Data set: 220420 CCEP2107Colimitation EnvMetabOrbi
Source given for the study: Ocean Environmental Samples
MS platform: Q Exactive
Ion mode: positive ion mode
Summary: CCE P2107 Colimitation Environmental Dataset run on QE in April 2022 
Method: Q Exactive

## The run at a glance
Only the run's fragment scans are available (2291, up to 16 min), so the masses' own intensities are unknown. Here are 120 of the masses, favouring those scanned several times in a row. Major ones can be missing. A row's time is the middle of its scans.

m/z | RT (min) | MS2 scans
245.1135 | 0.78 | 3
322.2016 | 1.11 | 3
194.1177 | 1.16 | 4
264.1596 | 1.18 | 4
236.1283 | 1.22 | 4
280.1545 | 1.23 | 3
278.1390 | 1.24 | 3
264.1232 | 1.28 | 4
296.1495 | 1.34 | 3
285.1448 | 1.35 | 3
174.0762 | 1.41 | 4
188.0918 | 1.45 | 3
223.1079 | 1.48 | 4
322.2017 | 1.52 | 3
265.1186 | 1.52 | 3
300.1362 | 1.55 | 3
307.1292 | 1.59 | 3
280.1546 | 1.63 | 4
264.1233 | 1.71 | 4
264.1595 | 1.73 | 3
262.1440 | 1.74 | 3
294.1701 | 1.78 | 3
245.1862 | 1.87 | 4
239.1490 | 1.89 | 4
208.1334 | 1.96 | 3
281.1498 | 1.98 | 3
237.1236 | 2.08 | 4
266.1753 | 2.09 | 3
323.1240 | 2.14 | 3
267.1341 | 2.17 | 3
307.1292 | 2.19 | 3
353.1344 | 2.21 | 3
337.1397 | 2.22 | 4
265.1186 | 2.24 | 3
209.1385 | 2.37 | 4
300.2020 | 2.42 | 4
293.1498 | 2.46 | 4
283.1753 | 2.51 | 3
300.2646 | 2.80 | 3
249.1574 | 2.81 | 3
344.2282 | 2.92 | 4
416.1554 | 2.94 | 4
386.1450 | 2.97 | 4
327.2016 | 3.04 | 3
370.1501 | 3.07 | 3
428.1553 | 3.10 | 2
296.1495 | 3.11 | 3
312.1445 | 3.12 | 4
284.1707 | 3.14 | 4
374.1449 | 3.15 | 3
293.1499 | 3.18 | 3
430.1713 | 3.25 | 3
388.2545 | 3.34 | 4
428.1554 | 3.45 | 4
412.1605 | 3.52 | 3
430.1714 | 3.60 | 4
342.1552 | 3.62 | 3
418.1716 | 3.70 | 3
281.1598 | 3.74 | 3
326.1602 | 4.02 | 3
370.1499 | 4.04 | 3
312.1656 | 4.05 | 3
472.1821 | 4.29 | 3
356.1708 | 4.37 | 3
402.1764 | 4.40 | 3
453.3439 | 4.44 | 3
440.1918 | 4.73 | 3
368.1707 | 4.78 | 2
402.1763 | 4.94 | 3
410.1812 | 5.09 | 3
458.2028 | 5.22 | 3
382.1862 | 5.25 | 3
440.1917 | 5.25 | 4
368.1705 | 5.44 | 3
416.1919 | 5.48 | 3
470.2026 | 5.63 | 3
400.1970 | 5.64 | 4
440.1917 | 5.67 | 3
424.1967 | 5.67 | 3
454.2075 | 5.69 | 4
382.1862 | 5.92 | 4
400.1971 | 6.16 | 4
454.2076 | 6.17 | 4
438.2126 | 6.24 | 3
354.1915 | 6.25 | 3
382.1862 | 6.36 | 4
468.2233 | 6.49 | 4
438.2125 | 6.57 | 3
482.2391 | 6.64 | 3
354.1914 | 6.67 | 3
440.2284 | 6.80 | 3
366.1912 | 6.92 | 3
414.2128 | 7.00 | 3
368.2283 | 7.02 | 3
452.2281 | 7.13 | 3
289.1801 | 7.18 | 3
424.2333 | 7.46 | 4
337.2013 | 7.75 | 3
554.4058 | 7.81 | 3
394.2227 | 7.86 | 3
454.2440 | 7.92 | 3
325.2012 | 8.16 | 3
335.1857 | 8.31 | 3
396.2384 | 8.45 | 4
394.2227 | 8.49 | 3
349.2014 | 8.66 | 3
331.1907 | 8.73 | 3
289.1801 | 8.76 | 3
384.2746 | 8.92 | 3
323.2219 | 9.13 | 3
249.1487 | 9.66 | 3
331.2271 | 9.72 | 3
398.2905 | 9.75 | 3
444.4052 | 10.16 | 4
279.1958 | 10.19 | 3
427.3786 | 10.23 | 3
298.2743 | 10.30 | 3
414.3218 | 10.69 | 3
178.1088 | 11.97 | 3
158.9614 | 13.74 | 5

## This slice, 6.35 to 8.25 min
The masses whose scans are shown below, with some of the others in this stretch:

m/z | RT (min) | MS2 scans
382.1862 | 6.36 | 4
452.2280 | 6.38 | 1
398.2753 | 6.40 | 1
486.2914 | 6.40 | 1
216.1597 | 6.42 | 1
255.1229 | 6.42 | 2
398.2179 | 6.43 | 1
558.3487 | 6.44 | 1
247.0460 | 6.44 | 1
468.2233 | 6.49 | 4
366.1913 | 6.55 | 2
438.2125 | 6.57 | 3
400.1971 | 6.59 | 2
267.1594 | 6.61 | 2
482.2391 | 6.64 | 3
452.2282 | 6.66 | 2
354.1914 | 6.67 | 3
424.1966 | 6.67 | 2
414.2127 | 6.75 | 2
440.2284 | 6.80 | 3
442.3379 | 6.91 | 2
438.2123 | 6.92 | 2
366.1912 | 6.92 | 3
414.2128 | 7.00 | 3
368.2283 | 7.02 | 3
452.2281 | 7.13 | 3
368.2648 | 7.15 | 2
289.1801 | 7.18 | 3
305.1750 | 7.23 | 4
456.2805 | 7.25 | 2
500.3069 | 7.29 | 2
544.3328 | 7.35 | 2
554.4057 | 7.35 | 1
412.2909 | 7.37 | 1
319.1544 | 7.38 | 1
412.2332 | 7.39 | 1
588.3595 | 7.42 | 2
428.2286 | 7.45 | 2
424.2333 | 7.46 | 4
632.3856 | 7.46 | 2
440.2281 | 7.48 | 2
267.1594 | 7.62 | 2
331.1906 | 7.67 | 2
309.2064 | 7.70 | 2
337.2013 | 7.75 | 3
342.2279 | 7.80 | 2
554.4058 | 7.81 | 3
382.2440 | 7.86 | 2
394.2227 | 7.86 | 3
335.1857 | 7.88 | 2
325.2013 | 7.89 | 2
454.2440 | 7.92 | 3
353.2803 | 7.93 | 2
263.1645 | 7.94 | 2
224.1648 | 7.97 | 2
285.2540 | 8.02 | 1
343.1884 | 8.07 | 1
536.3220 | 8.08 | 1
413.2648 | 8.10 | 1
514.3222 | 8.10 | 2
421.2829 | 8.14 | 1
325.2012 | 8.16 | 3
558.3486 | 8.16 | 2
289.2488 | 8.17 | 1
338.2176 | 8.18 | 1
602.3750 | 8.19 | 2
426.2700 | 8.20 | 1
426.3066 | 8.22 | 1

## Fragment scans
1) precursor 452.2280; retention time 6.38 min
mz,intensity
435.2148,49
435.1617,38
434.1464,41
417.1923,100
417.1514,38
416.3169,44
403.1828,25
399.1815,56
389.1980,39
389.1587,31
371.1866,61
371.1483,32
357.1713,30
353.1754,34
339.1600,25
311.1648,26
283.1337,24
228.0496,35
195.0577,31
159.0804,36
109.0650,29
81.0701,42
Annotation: Ion formula C23H34NO8+; adduct and structure open. Estimated probability 0.99.
Fragment ions:
  81.0701: C6H9+
  109.0650: C7H9O+
  159.0804: C11H11O+
  228.0496: C9H10NO6+
  311.1648: C20H23O3+
  339.1600: C21H23O4+
  353.1754: C22H25O4+
  371.1483: C21H23O6+
  371.1866: C22H27O5+
  399.1815: C23H27O6+ (loss of 2 H2O + NH3)
  417.1923: C23H29O7+ (loss of H2O + NH3)

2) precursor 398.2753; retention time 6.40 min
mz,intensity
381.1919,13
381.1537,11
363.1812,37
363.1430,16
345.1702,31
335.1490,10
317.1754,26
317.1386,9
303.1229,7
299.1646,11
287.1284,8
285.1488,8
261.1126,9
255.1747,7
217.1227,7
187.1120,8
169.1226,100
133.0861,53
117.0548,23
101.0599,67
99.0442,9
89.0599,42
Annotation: C18H40NO8+; most likely C18H36O8 as [M+NH4]+. No structure assigned. Estimated probability 0.97.
Fragment ions:
  89.0599: C4H9O2+
  99.0442: C5H7O2+
  101.0599: C5H9O2+
  117.0548: C5H9O3+
  133.0861: C6H13O3+
  169.1226: C10H17O2+
  187.1120: C13H15O+
  217.1227: C14H17O2+

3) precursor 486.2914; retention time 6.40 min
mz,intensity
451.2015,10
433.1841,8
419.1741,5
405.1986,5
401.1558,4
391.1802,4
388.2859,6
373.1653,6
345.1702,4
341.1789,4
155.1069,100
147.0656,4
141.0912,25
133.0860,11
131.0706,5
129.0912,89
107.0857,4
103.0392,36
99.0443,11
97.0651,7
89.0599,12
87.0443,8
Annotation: C21H44NO11+; most likely C21H40O11 as [M+NH4]+. No structure assigned. Estimated probability 0.97. Likely class: Carboxylic acids and derivatives.
Fragment ions:
  87.0443: C4H7O2+
  89.0599: C4H9O2+
  97.0651: C6H9O+
  99.0443: C5H7O2+
  103.0392: C4H7O3+
  129.0912: C7H13O2+
  131.0706: C6H11O3+
  133.0860: C6H13O3+
  141.0912: C8H13O2+
  147.0656: C6H11O4+
  155.1069: C9H15O2+

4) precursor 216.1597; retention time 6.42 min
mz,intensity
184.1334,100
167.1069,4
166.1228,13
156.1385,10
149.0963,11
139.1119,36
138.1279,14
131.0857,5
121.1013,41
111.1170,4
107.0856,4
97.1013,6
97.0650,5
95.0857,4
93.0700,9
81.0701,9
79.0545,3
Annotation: C11H22NO3+; most likely C11H21NO3 as [M+H]+. No structure assigned. Estimated probability 1.00. Likely class: Fatty Acyls.
Fragment ions:
  81.0701: C6H9+
  93.0700: C7H9+
  95.0857: C7H11+
  97.0650: C6H9O+
  97.1013: C7H13+
  107.0856: C8H11+
  111.1170: C8H15+
  121.1013: C9H13+
  131.0857: C10H11+
  138.1279: C9H16N+ (loss of C2H6O3)
  139.1119: C9H15O+ (loss of C2H7NO2)
  149.0963: C10H13O+
  156.1385: C9H18NO+ (loss of C2H4O2)
  166.1228: C10H16NO+
  184.1334: C10H18NO2+ (loss of CH4O)

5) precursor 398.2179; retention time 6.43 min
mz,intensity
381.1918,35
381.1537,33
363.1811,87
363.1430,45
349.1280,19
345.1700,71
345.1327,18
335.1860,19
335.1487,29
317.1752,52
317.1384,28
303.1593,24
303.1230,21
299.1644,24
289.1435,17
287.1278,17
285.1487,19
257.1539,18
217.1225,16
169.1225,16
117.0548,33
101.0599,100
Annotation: C20H32NO7+; most likely C20H28O7 as [M+NH4]+. No structure assigned. Estimated probability 0.97.
Fragment ions:
  101.0599: C5H9O2+
  117.0548: C5H9O3+
  169.1225: C10H17O2+
  217.1225: C14H17O2+
  257.1539: C17H21O2+
  285.1487: C18H21O3+
  287.1278: C17H19O4+
  289.1435: C17H21O4+
  299.1644: C19H23O3+
  303.1230: C17H19O5+
  303.1593: C18H23O4+
  317.1384: C18H21O5+
  317.1752: C19H25O4+
  335.1487: C18H23O6+
  335.1860: C19H27O5+ (loss of CH5NO2)
  345.1700: C20H25O5+ (loss of 2 H2O + NH3)
  363.1811: C20H27O6+ (loss of H2O + NH3)
  381.1918: C20H29O7+ (loss of NH3)

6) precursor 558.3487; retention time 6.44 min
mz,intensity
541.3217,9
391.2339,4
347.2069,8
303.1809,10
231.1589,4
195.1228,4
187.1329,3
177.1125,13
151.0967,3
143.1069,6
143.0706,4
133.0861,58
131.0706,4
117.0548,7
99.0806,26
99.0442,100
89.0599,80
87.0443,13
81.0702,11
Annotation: C25H52NO12+; most likely C25H48O12 as [M+NH4]+. No structure assigned. Estimated probability 0.99.
Fragment ions:
  81.0702: C6H9+
  87.0443: C4H7O2+
  89.0599: C4H9O2+
  99.0442: C5H7O2+
  99.0806: C6H11O+
  117.0548: C5H9O3+
  133.0861: C6H13O3+
  143.1069: C8H15O2+
  177.1125: C8H17O4+
  195.1228: C8H19O5+
  303.1809: C15H27O6+
  541.3217: C25H49O12+ (loss of NH3)

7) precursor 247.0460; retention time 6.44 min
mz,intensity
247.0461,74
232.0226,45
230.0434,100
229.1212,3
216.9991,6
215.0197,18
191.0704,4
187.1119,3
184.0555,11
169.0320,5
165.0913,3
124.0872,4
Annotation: C10H15O3S2+; most likely C10H14O3S2 as [M+H]+. No structure assigned. Estimated probability 0.92.
Fragment ions:
  169.0320: C8H9O2S+ (loss of C2H6OS)
  184.0555: C9H12O2S+•
  215.0197: C9H11O2S2+ (loss of CH4O)
  216.9991: C8H9O3S2+ (loss of C2H6)
  230.0434: C10H14O2S2+•
  232.0226: C9H12O3S2+•
  247.0461: C10H15O3S2+ precursor

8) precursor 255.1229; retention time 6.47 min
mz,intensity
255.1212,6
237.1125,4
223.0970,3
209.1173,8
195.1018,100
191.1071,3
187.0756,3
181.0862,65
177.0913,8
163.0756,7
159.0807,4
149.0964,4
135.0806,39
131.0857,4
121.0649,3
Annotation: C13H19O5+; most likely C13H18O5 as [M+H]+. No structure assigned. Estimated probability 0.93.
Fragment ions:
  135.0806: C9H11O+
  149.0964: C10H13O+
  159.0807: C11H11O+
  163.0756: C10H11O2+ (loss of C3H8O3)
  177.0913: C11H13O2+ (loss of C2H6O3)
  181.0862: C10H13O3+ (loss of C3H6O2)
  195.1018: C11H15O3+ (loss of C2H4O2)
  209.1173: C12H17O3+ (loss of CH2O2)
  237.1125: C13H17O4+ (loss of H2O)
  255.1212: C13H19O5+ precursor

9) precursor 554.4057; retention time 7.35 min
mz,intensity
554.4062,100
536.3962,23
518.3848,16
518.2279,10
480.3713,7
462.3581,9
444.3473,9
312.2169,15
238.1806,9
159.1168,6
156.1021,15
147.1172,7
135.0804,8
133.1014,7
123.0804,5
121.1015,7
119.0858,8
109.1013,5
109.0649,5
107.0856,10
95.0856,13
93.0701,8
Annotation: Ion formula C31H56NO7+; adduct and structure open. Estimated probability 0.99.
Fragment ions:
  93.0701: C7H9+
  95.0856: C7H11+
  107.0856: C8H11+
  109.0649: C7H9O+
  109.1013: C8H13+
  119.0858: C9H11+
  121.1015: C9H13+
  123.0804: C8H11O+
  133.1014: C10H13+
  135.0804: C9H11O+
  147.1172: C11H15+
  156.1021: C8H14NO2+
  159.1168: C12H15+
  238.1806: C14H24NO2+
  312.2169: C17H30NO4+
  444.3473: C28H46NO3+
  462.3581: C28H48NO4+ (loss of C3H8O3)
  518.3848: C31H52NO5+ (loss of 2 H2O)
  536.3962: C31H54NO6+ (loss of H2O)
  554.4062: C31H56NO7+ precursor

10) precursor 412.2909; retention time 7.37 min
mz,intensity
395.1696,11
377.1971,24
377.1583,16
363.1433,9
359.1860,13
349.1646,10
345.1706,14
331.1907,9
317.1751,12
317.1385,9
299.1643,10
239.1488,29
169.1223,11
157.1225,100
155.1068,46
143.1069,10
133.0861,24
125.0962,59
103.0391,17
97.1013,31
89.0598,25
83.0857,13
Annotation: C19H42NO8+; most likely C19H38O8 as [M+NH4]+. No structure assigned. Estimated probability 0.98. Likely class: Fatty Acyls.
Fragment ions:
  83.0857: C6H11+
  89.0598: C4H9O2+
  97.1013: C7H13+
  103.0391: C4H7O3+
  125.0962: C8H13O+
  133.0861: C6H13O3+
  143.1069: C8H15O2+
  155.1068: C9H15O2+
  157.1225: C9H17O2+
  169.1223: C10H17O2+
  239.1488: C10H23O6+

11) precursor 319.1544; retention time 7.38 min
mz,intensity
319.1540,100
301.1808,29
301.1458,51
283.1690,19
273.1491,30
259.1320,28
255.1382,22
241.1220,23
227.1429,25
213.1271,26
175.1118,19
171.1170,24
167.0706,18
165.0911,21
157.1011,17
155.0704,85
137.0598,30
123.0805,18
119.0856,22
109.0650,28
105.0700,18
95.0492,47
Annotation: Ion formula C18H23O5+; adduct and structure open. Estimated probability 1.00.
Fragment ions:
  95.0492: C6H7O+
  105.0700: C8H9+
  109.0650: C7H9O+
  119.0856: C9H11+
  123.0805: C8H11O+
  137.0598: C8H9O2+
  155.0704: C8H11O3+
  157.1011: C12H13+
  165.0911: C10H13O2+
  167.0706: C9H11O3+
  171.1170: C13H15+
  175.1118: C12H15O+
  213.1271: C15H17O+
  227.1429: C16H19O+ (loss of C2H4O4)
  241.1220: C16H17O2+ (loss of C2H6O3)
  255.1382: C17H19O2+ (loss of CH2O2 + H2O)
  273.1491: C17H21O3+ (loss of CH2O2)
  319.1540: C18H23O5+ precursor

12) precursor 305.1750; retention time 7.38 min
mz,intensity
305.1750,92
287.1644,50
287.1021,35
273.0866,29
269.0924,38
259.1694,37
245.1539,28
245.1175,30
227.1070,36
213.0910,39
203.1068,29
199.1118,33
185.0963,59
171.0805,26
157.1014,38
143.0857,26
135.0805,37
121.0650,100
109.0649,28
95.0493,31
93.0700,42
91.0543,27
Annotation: Ion formula C18H25O4+; adduct and structure open. Estimated probability 1.00.
Fragment ions:
  91.0543: C7H7+
  93.0700: C7H9+
  95.0493: C6H7O+
  109.0649: C7H9O+
  121.0650: C8H9O+
  135.0805: C9H11O+
  143.0857: C11H11+
  157.1014: C12H13+
  171.0805: C12H11O+
  185.0963: C13H13O+
  199.1118: C14H15O+
  203.1068: C13H15O2+
  227.1070: C15H15O2+
  245.1175: C15H17O3+ (loss of C3H8O)
  245.1539: C16H21O2+ (loss of C2H4O2)
  259.1694: C17H23O2+ (loss of CH2O2)
  287.1644: C18H23O3+ (loss of H2O)
  305.1750: C18H25O4+ precursor

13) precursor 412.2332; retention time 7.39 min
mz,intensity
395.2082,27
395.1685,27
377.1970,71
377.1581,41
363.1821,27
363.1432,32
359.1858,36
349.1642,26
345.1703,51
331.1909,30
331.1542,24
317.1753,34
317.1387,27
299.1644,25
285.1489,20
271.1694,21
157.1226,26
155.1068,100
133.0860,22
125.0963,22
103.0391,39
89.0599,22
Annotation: C21H34NO7+; most likely C21H30O7 as [M+NH4]+. No structure assigned. Estimated probability 0.96.
Fragment ions:
  89.0599: C4H9O2+
  103.0391: C4H7O3+
  125.0963: C8H13O+
  133.0860: C6H13O3+
  155.1068: C9H15O2+
  157.1226: C9H17O2+
  271.1694: C18H23O2+
  285.1489: C18H21O3+
  299.1644: C19H23O3+
  317.1387: C18H21O5+
  317.1753: C19H25O4+
  331.1542: C19H23O5+
  331.1909: C20H27O4+
  345.1703: C20H25O5+
  349.1642: C19H25O6+
  359.1858: C21H27O5+ (loss of 2 H2O + NH3)
  377.1970: C21H29O6+ (loss of H2O + NH3)

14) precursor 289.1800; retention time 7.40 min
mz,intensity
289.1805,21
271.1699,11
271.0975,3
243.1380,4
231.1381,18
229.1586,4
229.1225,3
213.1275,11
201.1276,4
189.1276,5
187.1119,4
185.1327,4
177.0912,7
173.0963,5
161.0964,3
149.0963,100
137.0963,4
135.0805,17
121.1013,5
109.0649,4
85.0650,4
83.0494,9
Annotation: Ion formula C18H25O3+; adduct and structure open. Estimated probability 1.00.
Fragment ions:
  83.0494: C5H7O+
  85.0650: C5H9O+
  121.1013: C9H13+
  135.0805: C9H11O+
  149.0963: C10H13O+
  173.0963: C12H13O+
  177.0912: C11H13O2+
  187.1119: C13H15O+
  189.1276: C13H17O+
  213.1275: C15H17O+ (loss of C3H8O2)
  229.1586: C16H21O+ (loss of C2H4O2)
  231.1381: C15H19O2+ (loss of C3H6O)
  243.1380: C16H19O2+ (loss of C2H6O)
  271.1699: C18H23O2+ (loss of H2O)
  289.1805: C18H25O3+ precursor

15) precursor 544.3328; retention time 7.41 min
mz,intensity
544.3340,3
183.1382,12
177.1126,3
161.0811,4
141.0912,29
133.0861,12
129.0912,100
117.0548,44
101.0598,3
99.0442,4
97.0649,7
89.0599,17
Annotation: C24H50NO12+; most likely C24H46O12 as [M+NH4]+. No structure assigned. Estimated probability 0.98.
Fragment ions:
  89.0599: C4H9O2+
  97.0649: C6H9O+
  117.0548: C5H9O3+
  129.0912: C7H13O2+
  133.0861: C6H13O3+
  141.0912: C8H13O2+
  183.1382: C11H19O2+
  544.3340: C24H50NO12+ precursor

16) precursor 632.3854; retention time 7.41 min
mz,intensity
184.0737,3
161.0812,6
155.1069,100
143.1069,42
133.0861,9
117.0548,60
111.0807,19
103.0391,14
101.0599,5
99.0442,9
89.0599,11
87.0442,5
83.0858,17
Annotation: C28H58NO14+; most likely C28H54O14 as [M+NH4]+. No structure assigned. Estimated probability 0.99. Likely class: Carboxylic acids and derivatives.
Fragment ions:
  83.0858: C6H11+
  87.0442: C4H7O2+
  89.0599: C4H9O2+
  99.0442: C5H7O2+
  101.0599: C5H9O2+
  103.0391: C4H7O3+
  111.0807: C7H11O+
  117.0548: C5H9O3+
  133.0861: C6H13O3+
  143.1069: C8H15O2+
  155.1069: C9H15O2+
  161.0812: C7H13O4+

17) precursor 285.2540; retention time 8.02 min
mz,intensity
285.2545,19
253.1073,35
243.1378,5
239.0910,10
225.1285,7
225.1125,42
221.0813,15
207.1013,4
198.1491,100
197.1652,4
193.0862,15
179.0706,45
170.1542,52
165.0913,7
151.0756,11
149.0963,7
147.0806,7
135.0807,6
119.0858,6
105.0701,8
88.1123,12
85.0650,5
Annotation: C16H33N2O2+; most likely C16H32N2O2 as [M+H]+. No structure assigned. Estimated probability 0.87.
Fragment ions:
  85.0650: C5H9O+
  88.1123: C5H14N+
  105.0701: C8H9+
  119.0858: C9H11+
  135.0807: C9H11O+
  147.0806: C10H11O+
  149.0963: C10H13O+
  151.0756: C9H11O2+
  170.1542: C10H20NO+
  197.1652: C11H21N2O+ (loss of C5H12O)
  198.1491: C11H20NO2+ (loss of C5H13N)
  285.2545: C16H33N2O2+ precursor

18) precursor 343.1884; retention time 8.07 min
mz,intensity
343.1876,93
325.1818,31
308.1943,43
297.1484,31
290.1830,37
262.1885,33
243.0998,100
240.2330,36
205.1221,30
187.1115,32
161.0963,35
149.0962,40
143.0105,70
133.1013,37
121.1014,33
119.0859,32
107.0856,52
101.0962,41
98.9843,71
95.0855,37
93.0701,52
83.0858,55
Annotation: C14H32O7P+; most likely C14H31O7P as [M+H]+. No structure assigned. A better scan would help confirm this. Estimated probability 0.71.
Chance of each structure for C14H31O7P [M+H]+:
  bis(2-butoxyethyl) 2-hydroxyethyl phosphate, CCCCOCCOP(=O)(OCCO)OCCOCCCC: 13%
  something else: 87%
Fragment ions:
  83.0858: C6H11+
  93.0701: C7H9+
  95.0855: C7H11+
  98.9843: H4O4P+
  101.0962: C6H13O+
  107.0856: C8H11+
  119.0859: C9H11+
  121.1014: C9H13+
  133.1013: C10H13+
  143.0105: C2H8O5P+
  149.0962: C10H13O+
  161.0963: C11H13O+
  187.1115: C13H15O+
  205.1221: C13H17O2+
  243.0998: C8H20O6P+
  343.1876: C14H32O7P+ precursor

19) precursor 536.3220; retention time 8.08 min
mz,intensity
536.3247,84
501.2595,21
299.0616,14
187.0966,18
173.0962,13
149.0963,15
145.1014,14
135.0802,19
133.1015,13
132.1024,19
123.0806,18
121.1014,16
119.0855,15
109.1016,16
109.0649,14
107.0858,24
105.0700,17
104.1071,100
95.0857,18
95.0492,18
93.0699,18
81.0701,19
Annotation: Tentative formulas, best first: C29H46NO8+ 0.78. Assuming C29H46NO8+: peaks explained: 187.0966 C9H15O4+, 173.0962 C12H13O+, 149.0963 C10H13O+, 145.1014 C11H13+, 135.0802 C9H11O+, 133.1015 C10H13+, 123.0806 C8H11O+, 121.1014 C9H13+, 119.0855 C9H11+, 109.1016 C8H13+, 109.0649 C7H9O+, 107.0858 C8H11+, 105.0700 C8H9+, 95.0857 C7H11+, 95.0492 C6H7O+, 93.0699 C7H9+, 81.0701 C6H9+.

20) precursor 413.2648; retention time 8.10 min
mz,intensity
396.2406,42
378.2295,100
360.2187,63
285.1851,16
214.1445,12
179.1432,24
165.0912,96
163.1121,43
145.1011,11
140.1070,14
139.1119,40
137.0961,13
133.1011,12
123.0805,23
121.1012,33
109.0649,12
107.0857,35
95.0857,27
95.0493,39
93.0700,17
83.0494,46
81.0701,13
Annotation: C21H37N2O6+; most likely C21H33NO6 as [M+NH4]+. No structure assigned. Estimated probability 0.87.
Fragment ions:
  81.0701: C6H9+
  83.0494: C5H7O+
  93.0700: C7H9+
  95.0493: C6H7O+
  95.0857: C7H11+
  107.0857: C8H11+
  109.0649: C7H9O+
  121.1012: C9H13+
  123.0805: C8H11O+
  133.1011: C10H13+
  137.0961: C9H13O+
  139.1119: C9H15O+
  140.1070: C8H14NO+
  145.1011: C11H13+
  163.1121: C11H15O+
  165.0912: C10H13O2+
  179.1432: C12H19O+
  214.1445: C11H20NO3+
  285.1851: C19H25O2+

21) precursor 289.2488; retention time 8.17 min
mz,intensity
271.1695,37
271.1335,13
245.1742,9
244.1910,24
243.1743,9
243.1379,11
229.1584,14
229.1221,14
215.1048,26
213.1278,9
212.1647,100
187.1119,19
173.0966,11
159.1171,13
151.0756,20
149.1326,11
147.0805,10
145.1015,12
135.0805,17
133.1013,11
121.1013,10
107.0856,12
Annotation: Tentative composition C15H33N2O3+. A better scan would help confirm this. Estimated probability 0.75.
Fragment ions:
  107.0856: C8H11+
  121.1013: C9H13+
  133.1013: C10H13+
  135.0805: C9H11O+
  145.1015: C11H13+
  147.0805: C10H11O+
  149.1326: C11H17+
  151.0756: C9H11O2+
  212.1647: C12H22NO2+
  244.1910: C13H26NO3+ (loss of C2H7N)

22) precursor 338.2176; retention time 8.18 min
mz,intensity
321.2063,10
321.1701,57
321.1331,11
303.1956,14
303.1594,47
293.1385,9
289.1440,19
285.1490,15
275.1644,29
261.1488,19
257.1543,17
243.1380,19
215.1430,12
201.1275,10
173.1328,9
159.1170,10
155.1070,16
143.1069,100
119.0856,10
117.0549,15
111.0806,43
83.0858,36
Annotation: C15H32NO7+; most likely C15H28O7 as [M+NH4]+. No structure assigned. Some main peaks are unassigned, so the spectrum may be mixed.

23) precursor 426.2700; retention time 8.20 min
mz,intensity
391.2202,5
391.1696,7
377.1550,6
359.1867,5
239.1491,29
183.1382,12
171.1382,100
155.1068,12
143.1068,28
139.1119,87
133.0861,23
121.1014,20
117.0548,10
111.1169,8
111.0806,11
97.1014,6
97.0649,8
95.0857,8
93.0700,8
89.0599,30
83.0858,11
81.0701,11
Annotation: C19H40NO9+; most likely C19H36O9 as [M+NH4]+. No structure assigned. A better scan would help confirm this. Estimated probability 0.90.
Chance of each structure for C19H36O9 [M+NH4]+:
  COC(=O)CCCCCCOCCOCCOCCOCCOCC(=O)OC (in silico): 10%
  something else: 90%
Fragment ions:
  81.0701: C6H9+
  83.0858: C6H11+
  89.0599: C4H9O2+
  93.0700: C7H9+
  95.0857: C7H11+
  97.0649: C6H9O+
  97.1014: C7H13+
  111.0806: C7H11O+
  111.1169: C8H15+
  117.0548: C5H9O3+
  121.1014: C9H13+
  133.0861: C6H13O3+
  139.1119: C9H15O+
  143.1068: C8H15O2+
  155.1068: C9H15O2+
  171.1382: C10H19O2+
  183.1382: C11H19O2+
  239.1491: C10H23O6+

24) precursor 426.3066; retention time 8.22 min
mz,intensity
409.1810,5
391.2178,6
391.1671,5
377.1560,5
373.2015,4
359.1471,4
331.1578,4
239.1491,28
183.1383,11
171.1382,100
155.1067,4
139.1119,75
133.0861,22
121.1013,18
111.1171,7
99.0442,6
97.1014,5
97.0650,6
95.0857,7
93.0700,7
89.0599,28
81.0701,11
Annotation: C20H44NO8+; most likely C20H40O8 as [M+NH4]+. No structure assigned. Estimated probability 0.90.
Fragment ions:
  81.0701: C6H9+
  89.0599: C4H9O2+
  93.0700: C7H9+
  95.0857: C7H11+
  97.0650: C6H9O+
  97.1014: C7H13+
  99.0442: C5H7O2+
  111.1171: C8H15+
  121.1013: C9H13+
  133.0861: C6H13O3+
  139.1119: C9H15O+
  155.1067: C9H15O2+
  171.1382: C10H19O2+
  183.1383: C11H19O2+
  239.1491: C10H23O6+

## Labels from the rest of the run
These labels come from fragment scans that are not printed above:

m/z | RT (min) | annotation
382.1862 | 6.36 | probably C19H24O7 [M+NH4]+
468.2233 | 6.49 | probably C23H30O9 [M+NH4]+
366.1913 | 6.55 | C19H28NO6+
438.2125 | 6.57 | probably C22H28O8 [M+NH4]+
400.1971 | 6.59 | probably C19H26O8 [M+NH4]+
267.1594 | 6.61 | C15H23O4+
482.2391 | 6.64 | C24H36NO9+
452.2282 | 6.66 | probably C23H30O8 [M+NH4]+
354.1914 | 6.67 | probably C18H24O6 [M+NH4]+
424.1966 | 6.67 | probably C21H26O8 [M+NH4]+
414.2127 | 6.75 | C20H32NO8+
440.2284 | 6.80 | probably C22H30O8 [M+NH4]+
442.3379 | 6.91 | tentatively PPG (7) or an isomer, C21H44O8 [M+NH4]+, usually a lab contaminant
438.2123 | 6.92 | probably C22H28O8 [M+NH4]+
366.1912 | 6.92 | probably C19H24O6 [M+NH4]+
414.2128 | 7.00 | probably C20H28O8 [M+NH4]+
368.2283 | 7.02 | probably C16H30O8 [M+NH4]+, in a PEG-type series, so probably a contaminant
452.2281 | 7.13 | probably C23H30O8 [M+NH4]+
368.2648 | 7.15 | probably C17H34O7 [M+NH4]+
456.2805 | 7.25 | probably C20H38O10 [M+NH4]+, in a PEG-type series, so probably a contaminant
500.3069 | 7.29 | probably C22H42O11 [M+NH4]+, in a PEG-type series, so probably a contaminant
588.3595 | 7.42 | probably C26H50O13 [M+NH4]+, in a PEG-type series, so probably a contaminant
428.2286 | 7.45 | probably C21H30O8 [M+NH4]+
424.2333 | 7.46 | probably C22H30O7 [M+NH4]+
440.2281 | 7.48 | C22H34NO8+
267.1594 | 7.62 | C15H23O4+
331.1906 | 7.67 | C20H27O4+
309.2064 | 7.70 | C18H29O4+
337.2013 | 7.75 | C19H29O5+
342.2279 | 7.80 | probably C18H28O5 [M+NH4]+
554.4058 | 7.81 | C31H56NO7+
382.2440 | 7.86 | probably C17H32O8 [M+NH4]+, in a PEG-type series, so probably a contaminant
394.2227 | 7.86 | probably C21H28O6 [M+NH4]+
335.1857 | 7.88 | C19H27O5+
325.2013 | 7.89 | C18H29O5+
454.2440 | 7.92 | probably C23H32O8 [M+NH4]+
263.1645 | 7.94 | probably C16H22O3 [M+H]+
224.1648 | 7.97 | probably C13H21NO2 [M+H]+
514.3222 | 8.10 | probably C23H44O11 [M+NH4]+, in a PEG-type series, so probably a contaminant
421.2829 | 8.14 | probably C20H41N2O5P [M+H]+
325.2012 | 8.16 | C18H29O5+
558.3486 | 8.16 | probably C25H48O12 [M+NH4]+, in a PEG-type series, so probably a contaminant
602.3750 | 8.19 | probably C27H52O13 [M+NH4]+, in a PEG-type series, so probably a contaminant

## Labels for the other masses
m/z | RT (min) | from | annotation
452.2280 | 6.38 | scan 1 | C23H34NO8+
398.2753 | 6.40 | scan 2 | probably C18H36O8 [M+NH4]+
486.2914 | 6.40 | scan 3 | probably C21H40O11 [M+NH4]+
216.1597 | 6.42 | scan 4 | probably C11H21NO3 [M+H]+
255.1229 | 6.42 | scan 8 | probably C13H18O5 [M+H]+
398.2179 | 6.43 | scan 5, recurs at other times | probably C20H28O7 [M+NH4]+ (perhaps background, or a peak's tail)
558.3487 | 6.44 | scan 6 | probably C25H48O12 [M+NH4]+
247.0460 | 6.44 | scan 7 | probably C10H14O3S2 [M+H]+
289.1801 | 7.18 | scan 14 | C18H25O3+
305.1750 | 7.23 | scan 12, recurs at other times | C18H25O4+ (perhaps background, or a peak's tail)
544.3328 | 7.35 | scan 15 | probably C24H46O12 [M+NH4]+, in a PEG-type series, so probably a contaminant
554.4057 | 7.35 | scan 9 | C31H56NO7+
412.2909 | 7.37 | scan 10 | probably C19H38O8 [M+NH4]+
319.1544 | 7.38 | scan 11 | C18H23O5+
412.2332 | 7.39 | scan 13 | probably C21H30O7 [M+NH4]+
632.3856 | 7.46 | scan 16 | probably C28H54O14 [M+NH4]+, in a PEG-type series, so probably a contaminant
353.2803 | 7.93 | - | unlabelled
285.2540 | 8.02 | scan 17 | probably C16H32N2O2 [M+H]+
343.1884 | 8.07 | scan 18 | probably C14H31O7P [M+H]+
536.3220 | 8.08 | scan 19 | unlabelled
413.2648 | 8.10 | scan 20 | probably C21H33NO6 [M+NH4]+
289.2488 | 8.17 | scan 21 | tentatively C15H33N2O3+
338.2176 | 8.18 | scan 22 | probably C15H28O7 [M+NH4]+ (the spectrum may be mixed), in a PEG-type series, so probably a contaminant
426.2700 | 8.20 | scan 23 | probably C19H36O9 [M+NH4]+, in a PEG-type series, so probably a contaminant
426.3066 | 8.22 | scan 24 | probably C20H40O8 [M+NH4]+